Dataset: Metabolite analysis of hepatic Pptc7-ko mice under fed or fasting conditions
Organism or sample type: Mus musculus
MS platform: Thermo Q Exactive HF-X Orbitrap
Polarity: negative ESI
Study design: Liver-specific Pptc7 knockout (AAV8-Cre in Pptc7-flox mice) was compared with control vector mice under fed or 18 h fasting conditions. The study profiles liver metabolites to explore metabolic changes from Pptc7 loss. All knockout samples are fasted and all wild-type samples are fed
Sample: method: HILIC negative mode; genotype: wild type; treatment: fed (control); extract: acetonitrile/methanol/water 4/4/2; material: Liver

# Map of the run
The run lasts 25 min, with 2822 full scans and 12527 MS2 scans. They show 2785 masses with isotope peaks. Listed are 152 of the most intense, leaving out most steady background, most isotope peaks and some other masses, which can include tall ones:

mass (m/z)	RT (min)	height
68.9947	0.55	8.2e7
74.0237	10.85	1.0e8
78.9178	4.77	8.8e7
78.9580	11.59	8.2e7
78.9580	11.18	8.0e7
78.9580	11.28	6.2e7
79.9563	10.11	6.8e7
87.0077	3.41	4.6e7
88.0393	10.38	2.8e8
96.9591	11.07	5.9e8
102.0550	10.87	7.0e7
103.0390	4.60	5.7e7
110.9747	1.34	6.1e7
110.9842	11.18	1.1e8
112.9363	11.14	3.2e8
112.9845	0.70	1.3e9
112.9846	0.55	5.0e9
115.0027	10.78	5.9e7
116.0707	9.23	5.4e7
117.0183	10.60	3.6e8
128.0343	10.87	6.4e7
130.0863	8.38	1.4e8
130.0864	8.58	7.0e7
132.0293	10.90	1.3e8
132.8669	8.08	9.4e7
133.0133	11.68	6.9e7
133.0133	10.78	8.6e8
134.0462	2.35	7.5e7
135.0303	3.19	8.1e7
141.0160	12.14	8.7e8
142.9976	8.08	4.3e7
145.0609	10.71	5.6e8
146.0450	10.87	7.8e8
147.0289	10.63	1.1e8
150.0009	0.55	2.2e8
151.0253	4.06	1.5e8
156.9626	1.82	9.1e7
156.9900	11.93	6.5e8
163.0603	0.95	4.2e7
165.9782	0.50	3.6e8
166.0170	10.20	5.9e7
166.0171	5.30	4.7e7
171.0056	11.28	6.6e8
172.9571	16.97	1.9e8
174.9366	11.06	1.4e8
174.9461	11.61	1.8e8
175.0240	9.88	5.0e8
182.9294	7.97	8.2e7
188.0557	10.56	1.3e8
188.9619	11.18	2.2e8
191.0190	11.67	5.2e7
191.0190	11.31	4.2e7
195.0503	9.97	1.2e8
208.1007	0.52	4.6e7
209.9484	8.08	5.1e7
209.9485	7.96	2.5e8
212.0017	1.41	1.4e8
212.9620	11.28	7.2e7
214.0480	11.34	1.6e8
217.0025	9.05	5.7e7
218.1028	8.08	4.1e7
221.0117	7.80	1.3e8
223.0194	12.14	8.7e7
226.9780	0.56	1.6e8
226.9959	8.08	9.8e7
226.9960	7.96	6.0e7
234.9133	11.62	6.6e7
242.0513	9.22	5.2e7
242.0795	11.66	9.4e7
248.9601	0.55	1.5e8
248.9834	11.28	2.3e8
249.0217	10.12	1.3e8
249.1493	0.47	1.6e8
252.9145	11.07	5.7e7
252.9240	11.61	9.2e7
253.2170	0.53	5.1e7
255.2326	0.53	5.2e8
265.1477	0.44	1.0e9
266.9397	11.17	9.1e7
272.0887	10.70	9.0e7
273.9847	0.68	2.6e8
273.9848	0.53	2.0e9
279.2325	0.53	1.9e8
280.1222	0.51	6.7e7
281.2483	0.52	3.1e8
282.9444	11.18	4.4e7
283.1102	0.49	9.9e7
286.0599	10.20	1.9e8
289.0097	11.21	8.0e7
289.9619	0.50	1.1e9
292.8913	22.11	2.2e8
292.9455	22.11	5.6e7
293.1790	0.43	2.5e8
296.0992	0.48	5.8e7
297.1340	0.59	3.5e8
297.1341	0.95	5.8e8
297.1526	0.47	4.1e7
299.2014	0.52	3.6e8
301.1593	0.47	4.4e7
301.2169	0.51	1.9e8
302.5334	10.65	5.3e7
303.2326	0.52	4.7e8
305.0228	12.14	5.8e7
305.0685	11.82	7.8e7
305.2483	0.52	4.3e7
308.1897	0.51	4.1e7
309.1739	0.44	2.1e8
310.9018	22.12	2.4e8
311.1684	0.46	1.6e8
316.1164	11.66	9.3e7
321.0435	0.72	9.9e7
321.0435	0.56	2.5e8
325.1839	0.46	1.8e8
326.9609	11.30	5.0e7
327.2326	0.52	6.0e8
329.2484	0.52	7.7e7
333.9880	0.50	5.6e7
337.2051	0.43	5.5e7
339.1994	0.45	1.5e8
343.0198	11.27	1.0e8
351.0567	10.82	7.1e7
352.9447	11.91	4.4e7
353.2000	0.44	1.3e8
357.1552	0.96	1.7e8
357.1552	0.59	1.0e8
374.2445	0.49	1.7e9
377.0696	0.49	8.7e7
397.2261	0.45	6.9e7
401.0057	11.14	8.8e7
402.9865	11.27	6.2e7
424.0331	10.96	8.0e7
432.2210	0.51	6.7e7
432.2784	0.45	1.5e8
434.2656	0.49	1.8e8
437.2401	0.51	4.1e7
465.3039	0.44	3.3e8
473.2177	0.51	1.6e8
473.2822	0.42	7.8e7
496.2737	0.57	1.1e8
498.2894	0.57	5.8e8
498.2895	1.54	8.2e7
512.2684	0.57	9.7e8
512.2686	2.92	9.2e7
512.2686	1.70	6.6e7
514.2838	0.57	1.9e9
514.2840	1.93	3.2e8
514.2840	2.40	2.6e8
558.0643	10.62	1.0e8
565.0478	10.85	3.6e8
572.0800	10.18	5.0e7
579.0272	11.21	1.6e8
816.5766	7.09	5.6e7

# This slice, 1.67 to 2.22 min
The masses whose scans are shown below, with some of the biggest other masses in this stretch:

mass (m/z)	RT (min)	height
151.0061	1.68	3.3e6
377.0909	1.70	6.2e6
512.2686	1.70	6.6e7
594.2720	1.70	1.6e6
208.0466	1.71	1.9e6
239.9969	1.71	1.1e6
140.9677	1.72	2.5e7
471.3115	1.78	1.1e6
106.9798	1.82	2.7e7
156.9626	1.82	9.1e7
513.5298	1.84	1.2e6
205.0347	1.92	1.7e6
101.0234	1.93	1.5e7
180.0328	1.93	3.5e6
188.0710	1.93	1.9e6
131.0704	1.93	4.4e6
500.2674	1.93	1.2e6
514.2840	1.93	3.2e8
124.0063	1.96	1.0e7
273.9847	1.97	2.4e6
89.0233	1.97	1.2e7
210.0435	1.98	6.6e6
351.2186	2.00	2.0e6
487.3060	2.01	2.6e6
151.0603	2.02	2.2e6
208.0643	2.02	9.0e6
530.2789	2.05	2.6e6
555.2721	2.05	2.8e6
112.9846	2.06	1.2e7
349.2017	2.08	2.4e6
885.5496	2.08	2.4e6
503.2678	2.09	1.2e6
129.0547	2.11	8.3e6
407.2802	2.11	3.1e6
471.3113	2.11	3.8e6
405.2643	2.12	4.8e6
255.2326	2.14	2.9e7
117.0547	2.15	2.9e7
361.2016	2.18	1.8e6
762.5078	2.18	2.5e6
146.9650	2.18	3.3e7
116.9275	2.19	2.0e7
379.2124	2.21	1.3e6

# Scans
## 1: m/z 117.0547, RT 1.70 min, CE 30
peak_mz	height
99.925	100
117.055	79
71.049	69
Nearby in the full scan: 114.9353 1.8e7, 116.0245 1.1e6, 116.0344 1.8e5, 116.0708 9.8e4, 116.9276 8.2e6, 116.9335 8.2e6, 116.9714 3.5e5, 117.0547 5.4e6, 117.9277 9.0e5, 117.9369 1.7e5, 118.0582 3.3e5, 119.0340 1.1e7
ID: Ion formula C5H9O3-; adduct and structure open. The spectrum may be mixed.

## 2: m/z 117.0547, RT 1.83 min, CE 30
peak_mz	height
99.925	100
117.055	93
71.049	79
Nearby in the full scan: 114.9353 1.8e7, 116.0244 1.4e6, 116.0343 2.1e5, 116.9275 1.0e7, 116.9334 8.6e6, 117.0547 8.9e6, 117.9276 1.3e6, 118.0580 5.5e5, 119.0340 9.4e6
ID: Ion formula C5H9O3-; adduct and structure open. A better scan would help confirm this. The spectrum may be mixed.

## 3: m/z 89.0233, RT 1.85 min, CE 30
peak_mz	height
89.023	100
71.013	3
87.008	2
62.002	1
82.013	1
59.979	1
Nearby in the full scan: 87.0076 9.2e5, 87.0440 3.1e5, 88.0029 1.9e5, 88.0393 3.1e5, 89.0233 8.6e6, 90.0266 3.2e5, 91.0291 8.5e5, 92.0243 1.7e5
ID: Losses from the precursor: H2O to 71.013.

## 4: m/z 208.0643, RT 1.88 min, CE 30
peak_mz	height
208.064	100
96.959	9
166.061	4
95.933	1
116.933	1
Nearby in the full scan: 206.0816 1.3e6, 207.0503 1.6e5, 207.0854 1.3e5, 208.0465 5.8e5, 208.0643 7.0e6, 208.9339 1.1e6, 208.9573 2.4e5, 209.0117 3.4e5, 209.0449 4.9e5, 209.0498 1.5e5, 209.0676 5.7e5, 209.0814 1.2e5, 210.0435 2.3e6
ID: Best ion formula, uncertain: C7H14NO4S-. Confidence 0.59. Class: Organic sulfuric acids and derivatives.
Peak formulas, by exact mass: 208.064 = C7H14NO4S- (precursor); 96.959 = HO4S-

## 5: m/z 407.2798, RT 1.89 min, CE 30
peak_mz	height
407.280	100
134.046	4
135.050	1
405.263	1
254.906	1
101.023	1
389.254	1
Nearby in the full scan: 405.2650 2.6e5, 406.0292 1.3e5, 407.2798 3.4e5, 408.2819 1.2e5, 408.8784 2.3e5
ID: Best ion formula, uncertain: C24H39O5-.

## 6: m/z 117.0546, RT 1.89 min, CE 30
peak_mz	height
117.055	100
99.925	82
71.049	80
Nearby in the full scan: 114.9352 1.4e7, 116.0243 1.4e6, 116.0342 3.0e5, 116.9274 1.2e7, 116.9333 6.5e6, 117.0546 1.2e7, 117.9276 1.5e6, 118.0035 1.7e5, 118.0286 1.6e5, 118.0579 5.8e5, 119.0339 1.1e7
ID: Ion formula C5H9O3-; adduct and structure open. The spectrum may be mixed.

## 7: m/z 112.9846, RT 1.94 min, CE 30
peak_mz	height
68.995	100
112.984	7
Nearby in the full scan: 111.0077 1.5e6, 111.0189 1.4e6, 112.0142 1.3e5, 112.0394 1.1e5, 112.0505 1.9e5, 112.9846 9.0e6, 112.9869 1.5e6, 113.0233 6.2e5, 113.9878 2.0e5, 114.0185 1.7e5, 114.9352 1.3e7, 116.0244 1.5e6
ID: Likely Trifluoroacetic acid, O=C(O)C(F)(F)F (C2HF3O2, [M-H]-). Confidence 0.77. Class: Carboxylic acids and derivatives. A better scan would help confirm this.
Peak formulas, by exact mass: 112.984 = C2F3O2- (precursor); 68.995 = CF3- (CO2 lost)
Possible structures for C2HF3O2 [M-H]- (probability): Trifluoroacetic acid, O=C(O)C(F)(F)F (77%); something else (23%)

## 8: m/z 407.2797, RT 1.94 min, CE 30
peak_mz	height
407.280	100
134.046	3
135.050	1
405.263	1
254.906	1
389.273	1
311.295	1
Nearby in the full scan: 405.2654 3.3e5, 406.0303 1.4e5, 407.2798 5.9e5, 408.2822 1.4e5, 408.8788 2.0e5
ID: Ion formula C24H39O5-; adduct and structure open.

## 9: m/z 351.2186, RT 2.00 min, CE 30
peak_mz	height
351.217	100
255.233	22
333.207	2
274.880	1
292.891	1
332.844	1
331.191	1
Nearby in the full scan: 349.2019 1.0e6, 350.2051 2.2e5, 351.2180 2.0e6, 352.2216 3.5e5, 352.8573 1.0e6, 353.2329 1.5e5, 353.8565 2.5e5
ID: Best ion formula, uncertain: C20H31O5-.

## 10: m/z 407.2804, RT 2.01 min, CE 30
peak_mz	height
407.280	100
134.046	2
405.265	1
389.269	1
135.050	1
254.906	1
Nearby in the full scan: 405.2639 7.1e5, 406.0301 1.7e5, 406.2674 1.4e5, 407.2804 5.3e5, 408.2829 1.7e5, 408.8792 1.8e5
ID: Ion formula C24H39O5-; adduct and structure open. A better scan would help confirm this.

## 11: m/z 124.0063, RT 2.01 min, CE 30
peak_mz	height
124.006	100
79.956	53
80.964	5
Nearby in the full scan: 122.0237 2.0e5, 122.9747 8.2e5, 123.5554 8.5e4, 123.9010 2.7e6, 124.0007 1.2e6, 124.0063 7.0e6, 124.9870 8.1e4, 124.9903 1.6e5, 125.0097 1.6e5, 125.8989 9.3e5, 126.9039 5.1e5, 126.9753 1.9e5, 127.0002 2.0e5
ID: Reads as inorganic or metal-containing ion. Confidence 0.80.

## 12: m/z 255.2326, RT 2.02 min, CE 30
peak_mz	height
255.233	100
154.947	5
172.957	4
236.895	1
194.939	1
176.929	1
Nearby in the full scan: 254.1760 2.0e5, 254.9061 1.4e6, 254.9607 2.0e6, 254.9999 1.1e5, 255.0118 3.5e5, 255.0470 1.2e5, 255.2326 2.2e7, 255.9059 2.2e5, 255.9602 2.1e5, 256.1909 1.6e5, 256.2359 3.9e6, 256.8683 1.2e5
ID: Ion C16H31O2-, likely [M-H]- of C16H32O2; structure open.

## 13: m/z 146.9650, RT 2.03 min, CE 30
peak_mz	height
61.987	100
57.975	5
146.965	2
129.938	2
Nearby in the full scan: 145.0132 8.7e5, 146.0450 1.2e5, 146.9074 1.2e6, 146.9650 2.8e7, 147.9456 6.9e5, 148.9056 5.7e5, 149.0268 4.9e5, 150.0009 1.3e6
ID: Reads as inorganic or metal-containing ion. Confidence 0.65.

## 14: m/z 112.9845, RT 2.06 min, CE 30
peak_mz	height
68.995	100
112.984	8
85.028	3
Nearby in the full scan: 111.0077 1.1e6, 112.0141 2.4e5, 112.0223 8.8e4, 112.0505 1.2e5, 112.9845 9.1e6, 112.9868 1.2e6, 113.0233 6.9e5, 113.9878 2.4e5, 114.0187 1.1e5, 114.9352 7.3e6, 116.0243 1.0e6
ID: [M-H]- of C2HF3O2; best candidate, uncertain: Trifluoroacetic acid, O=C(O)C(F)(F)F. Confidence 0.65.
Peak formulas, by exact mass: 112.984 = C2F3O2- (precursor); 68.995 = CF3- (CO2 lost)
Possible structures for C2HF3O2 [M-H]- (probability): Trifluoroacetic acid, O=C(O)C(F)(F)F (65%); something else (35%)

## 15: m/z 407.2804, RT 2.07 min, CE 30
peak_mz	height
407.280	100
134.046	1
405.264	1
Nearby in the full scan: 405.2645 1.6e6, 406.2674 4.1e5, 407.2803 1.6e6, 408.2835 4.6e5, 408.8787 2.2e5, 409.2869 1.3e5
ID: Best ion formula, uncertain: C24H39O5-. A better scan would help confirm this.

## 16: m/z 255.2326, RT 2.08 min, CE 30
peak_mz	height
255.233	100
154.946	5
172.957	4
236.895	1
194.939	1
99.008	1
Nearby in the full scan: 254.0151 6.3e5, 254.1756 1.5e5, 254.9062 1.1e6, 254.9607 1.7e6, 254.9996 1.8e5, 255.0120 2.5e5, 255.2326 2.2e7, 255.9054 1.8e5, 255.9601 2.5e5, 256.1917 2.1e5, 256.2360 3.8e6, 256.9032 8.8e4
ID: Ion C16H31O2-, likely [M-H]- of C16H32O2; structure open.

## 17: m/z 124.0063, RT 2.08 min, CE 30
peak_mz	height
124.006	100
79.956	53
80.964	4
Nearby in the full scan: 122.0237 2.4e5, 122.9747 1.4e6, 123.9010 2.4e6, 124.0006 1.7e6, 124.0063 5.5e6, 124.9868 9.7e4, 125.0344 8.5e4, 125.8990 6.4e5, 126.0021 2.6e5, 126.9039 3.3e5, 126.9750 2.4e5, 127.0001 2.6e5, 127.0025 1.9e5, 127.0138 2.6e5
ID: Reads as inorganic or metal-containing ion. Confidence 0.80.

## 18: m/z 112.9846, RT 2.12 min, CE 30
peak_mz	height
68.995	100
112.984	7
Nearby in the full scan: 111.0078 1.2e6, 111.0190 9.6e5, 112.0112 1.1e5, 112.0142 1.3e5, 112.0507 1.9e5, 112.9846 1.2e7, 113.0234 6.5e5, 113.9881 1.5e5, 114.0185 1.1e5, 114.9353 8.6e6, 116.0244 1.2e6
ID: Likely Trifluoroacetic acid, O=C(O)C(F)(F)F (C2HF3O2, [M-H]-). Confidence 0.77. Class: Carboxylic acids and derivatives. A better scan would help confirm this.
Peak formulas, by exact mass: 112.984 = C2F3O2- (precursor); 68.995 = CF3- (CO2 lost)
Possible structures for C2HF3O2 [M-H]- (probability): Trifluoroacetic acid, O=C(O)C(F)(F)F (77%); something else (23%)

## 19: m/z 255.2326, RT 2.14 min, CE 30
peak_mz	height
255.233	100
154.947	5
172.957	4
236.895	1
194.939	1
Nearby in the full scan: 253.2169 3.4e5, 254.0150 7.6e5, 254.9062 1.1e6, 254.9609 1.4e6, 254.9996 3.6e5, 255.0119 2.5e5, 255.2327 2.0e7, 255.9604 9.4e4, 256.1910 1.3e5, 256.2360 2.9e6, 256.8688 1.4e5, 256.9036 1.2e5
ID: Ion C16H31O2-, likely [M-H]- of C16H32O2; structure open.

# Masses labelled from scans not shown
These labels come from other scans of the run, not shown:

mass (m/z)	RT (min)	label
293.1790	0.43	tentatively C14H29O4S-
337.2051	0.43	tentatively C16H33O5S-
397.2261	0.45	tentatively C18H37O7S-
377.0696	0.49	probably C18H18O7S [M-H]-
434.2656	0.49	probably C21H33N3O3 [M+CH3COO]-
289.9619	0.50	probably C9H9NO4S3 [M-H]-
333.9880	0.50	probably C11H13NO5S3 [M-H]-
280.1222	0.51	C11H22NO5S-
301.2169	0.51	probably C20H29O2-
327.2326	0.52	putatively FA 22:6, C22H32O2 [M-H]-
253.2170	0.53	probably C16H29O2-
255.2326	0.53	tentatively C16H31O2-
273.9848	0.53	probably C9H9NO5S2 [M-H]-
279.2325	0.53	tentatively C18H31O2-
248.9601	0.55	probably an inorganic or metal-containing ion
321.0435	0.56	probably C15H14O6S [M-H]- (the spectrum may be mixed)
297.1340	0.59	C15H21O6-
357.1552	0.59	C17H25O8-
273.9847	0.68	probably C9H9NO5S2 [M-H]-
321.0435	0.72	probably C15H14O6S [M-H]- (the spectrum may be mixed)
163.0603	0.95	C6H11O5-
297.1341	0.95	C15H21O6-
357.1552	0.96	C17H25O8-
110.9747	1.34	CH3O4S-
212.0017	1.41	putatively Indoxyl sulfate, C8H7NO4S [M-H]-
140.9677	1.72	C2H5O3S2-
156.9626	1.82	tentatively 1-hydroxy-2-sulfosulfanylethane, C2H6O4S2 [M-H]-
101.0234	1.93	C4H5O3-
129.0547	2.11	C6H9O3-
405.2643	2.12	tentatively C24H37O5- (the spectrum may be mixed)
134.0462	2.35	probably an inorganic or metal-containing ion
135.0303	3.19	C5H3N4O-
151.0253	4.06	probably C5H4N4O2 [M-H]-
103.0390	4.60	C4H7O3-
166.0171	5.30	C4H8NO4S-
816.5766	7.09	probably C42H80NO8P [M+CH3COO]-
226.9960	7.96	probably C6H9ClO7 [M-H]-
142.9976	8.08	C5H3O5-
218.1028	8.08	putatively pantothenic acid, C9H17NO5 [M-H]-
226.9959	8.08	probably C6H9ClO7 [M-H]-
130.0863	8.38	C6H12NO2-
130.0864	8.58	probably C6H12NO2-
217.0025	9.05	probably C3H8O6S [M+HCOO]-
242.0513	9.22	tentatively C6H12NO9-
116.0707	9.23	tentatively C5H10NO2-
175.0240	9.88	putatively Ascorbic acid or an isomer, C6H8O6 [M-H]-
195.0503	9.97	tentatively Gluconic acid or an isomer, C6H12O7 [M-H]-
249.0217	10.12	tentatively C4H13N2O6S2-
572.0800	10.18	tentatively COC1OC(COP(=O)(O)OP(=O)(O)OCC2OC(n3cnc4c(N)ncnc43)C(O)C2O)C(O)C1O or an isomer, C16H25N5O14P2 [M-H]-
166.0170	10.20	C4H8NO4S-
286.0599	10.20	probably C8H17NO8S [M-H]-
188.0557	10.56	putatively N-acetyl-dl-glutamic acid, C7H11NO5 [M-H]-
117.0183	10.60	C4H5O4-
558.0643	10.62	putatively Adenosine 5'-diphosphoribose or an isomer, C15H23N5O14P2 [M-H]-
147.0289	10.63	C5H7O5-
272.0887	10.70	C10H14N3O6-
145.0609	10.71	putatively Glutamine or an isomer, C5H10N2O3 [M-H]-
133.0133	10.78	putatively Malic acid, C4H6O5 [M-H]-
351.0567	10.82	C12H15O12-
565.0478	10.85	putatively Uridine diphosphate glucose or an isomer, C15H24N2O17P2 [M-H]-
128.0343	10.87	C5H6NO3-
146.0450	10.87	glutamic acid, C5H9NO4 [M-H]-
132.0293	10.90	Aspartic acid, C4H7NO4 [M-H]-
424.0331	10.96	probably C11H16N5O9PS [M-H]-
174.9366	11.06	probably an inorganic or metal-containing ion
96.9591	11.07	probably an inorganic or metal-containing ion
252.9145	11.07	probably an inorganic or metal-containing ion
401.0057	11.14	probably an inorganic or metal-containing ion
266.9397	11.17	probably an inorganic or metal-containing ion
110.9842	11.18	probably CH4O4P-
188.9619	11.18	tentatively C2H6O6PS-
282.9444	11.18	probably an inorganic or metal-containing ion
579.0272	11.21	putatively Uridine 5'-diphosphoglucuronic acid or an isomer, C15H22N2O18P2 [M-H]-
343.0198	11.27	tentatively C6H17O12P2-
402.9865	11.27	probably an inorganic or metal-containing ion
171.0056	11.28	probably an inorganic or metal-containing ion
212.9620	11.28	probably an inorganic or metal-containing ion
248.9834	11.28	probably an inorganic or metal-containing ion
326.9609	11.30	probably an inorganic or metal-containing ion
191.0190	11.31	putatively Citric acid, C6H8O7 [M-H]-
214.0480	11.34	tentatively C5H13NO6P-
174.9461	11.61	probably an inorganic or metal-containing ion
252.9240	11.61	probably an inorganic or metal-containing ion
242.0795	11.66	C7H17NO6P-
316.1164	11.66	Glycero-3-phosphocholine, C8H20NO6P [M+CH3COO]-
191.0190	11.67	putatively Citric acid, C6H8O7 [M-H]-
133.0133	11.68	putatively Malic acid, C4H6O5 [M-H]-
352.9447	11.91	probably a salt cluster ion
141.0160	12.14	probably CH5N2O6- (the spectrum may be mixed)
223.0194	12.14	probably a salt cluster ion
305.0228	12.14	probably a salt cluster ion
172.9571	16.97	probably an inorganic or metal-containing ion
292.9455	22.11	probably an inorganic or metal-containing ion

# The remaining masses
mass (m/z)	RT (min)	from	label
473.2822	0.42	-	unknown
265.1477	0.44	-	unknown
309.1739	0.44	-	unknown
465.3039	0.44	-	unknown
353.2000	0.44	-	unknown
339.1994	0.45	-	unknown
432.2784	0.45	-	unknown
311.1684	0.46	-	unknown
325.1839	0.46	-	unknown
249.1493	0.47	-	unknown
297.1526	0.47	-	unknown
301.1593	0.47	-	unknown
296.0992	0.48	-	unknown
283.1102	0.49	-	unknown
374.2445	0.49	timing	probably [M-H]- of the molecule that gives 434.2656 (C21H33N3O3)
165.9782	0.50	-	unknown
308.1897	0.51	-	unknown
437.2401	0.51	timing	probably [M+NO3]- of the molecule that gives 434.2656 (C21H33N3O3)
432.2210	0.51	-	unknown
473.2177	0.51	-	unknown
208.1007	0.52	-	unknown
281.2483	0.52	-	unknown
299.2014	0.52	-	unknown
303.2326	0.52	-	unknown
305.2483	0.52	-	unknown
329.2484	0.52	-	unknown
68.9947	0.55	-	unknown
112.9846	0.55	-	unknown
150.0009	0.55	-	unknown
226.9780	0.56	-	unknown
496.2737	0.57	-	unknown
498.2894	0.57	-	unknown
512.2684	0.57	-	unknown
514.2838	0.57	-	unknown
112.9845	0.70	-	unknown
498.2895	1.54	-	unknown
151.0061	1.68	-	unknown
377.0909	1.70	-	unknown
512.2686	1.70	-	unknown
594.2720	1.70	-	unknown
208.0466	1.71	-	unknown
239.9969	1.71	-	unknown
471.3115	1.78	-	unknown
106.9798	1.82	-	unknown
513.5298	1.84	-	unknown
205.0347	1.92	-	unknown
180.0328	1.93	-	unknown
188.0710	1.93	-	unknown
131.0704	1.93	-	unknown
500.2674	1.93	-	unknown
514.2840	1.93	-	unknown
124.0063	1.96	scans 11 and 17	probably an inorganic or metal-containing ion
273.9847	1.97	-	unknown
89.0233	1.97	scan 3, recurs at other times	unknown (perhaps background, or a peak's tail)
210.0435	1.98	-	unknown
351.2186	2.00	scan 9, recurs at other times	tentatively C20H31O5- (perhaps background, or a peak's tail)
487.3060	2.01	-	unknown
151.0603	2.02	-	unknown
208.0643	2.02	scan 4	tentatively C7H14NO4S-
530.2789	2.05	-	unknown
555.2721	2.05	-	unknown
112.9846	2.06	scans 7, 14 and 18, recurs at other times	likely Trifluoroacetic acid, C2HF3O2 [M-H]-, usually a lab contaminant (perhaps background, or a peak's tail)
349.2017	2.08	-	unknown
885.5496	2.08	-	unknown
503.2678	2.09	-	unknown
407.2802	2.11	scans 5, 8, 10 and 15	tentatively C24H39O5-
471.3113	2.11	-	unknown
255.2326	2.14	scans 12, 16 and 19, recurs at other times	probably C16H32O2 [M-H]- (perhaps background, or a peak's tail)
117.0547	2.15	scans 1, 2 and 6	probably C5H9O3- (the spectrum may be mixed)
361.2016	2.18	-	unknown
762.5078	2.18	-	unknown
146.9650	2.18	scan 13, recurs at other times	probably an inorganic or metal-containing ion (perhaps background, or a peak's tail)
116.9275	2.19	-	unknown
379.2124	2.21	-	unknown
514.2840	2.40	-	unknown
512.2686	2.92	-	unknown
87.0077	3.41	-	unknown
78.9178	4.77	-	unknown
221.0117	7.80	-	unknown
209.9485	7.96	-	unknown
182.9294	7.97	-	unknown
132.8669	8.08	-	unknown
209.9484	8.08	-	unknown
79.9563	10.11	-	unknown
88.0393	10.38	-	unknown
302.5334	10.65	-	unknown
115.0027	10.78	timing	probably [M-H-H2O]- of the molecule that gives 133.0133 (putatively Malic acid)
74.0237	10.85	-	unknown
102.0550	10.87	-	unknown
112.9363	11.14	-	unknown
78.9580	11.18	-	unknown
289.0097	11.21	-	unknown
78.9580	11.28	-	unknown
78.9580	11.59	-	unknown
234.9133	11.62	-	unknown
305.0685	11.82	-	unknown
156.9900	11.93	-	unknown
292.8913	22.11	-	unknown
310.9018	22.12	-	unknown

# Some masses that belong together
- At 0.49 min, 3 masses probably come from one molecule, C21H33N3O3: 434.2656 [M+CH3COO]-, 374.2445 [M-H]- and 437.2401 [M+NO3]-.
- At 10.78 min, 2 masses probably come from one molecule, putatively Malic acid (C4H6O5): 133.0133 [M-H]- and 115.0027 [M-H-H2O]-.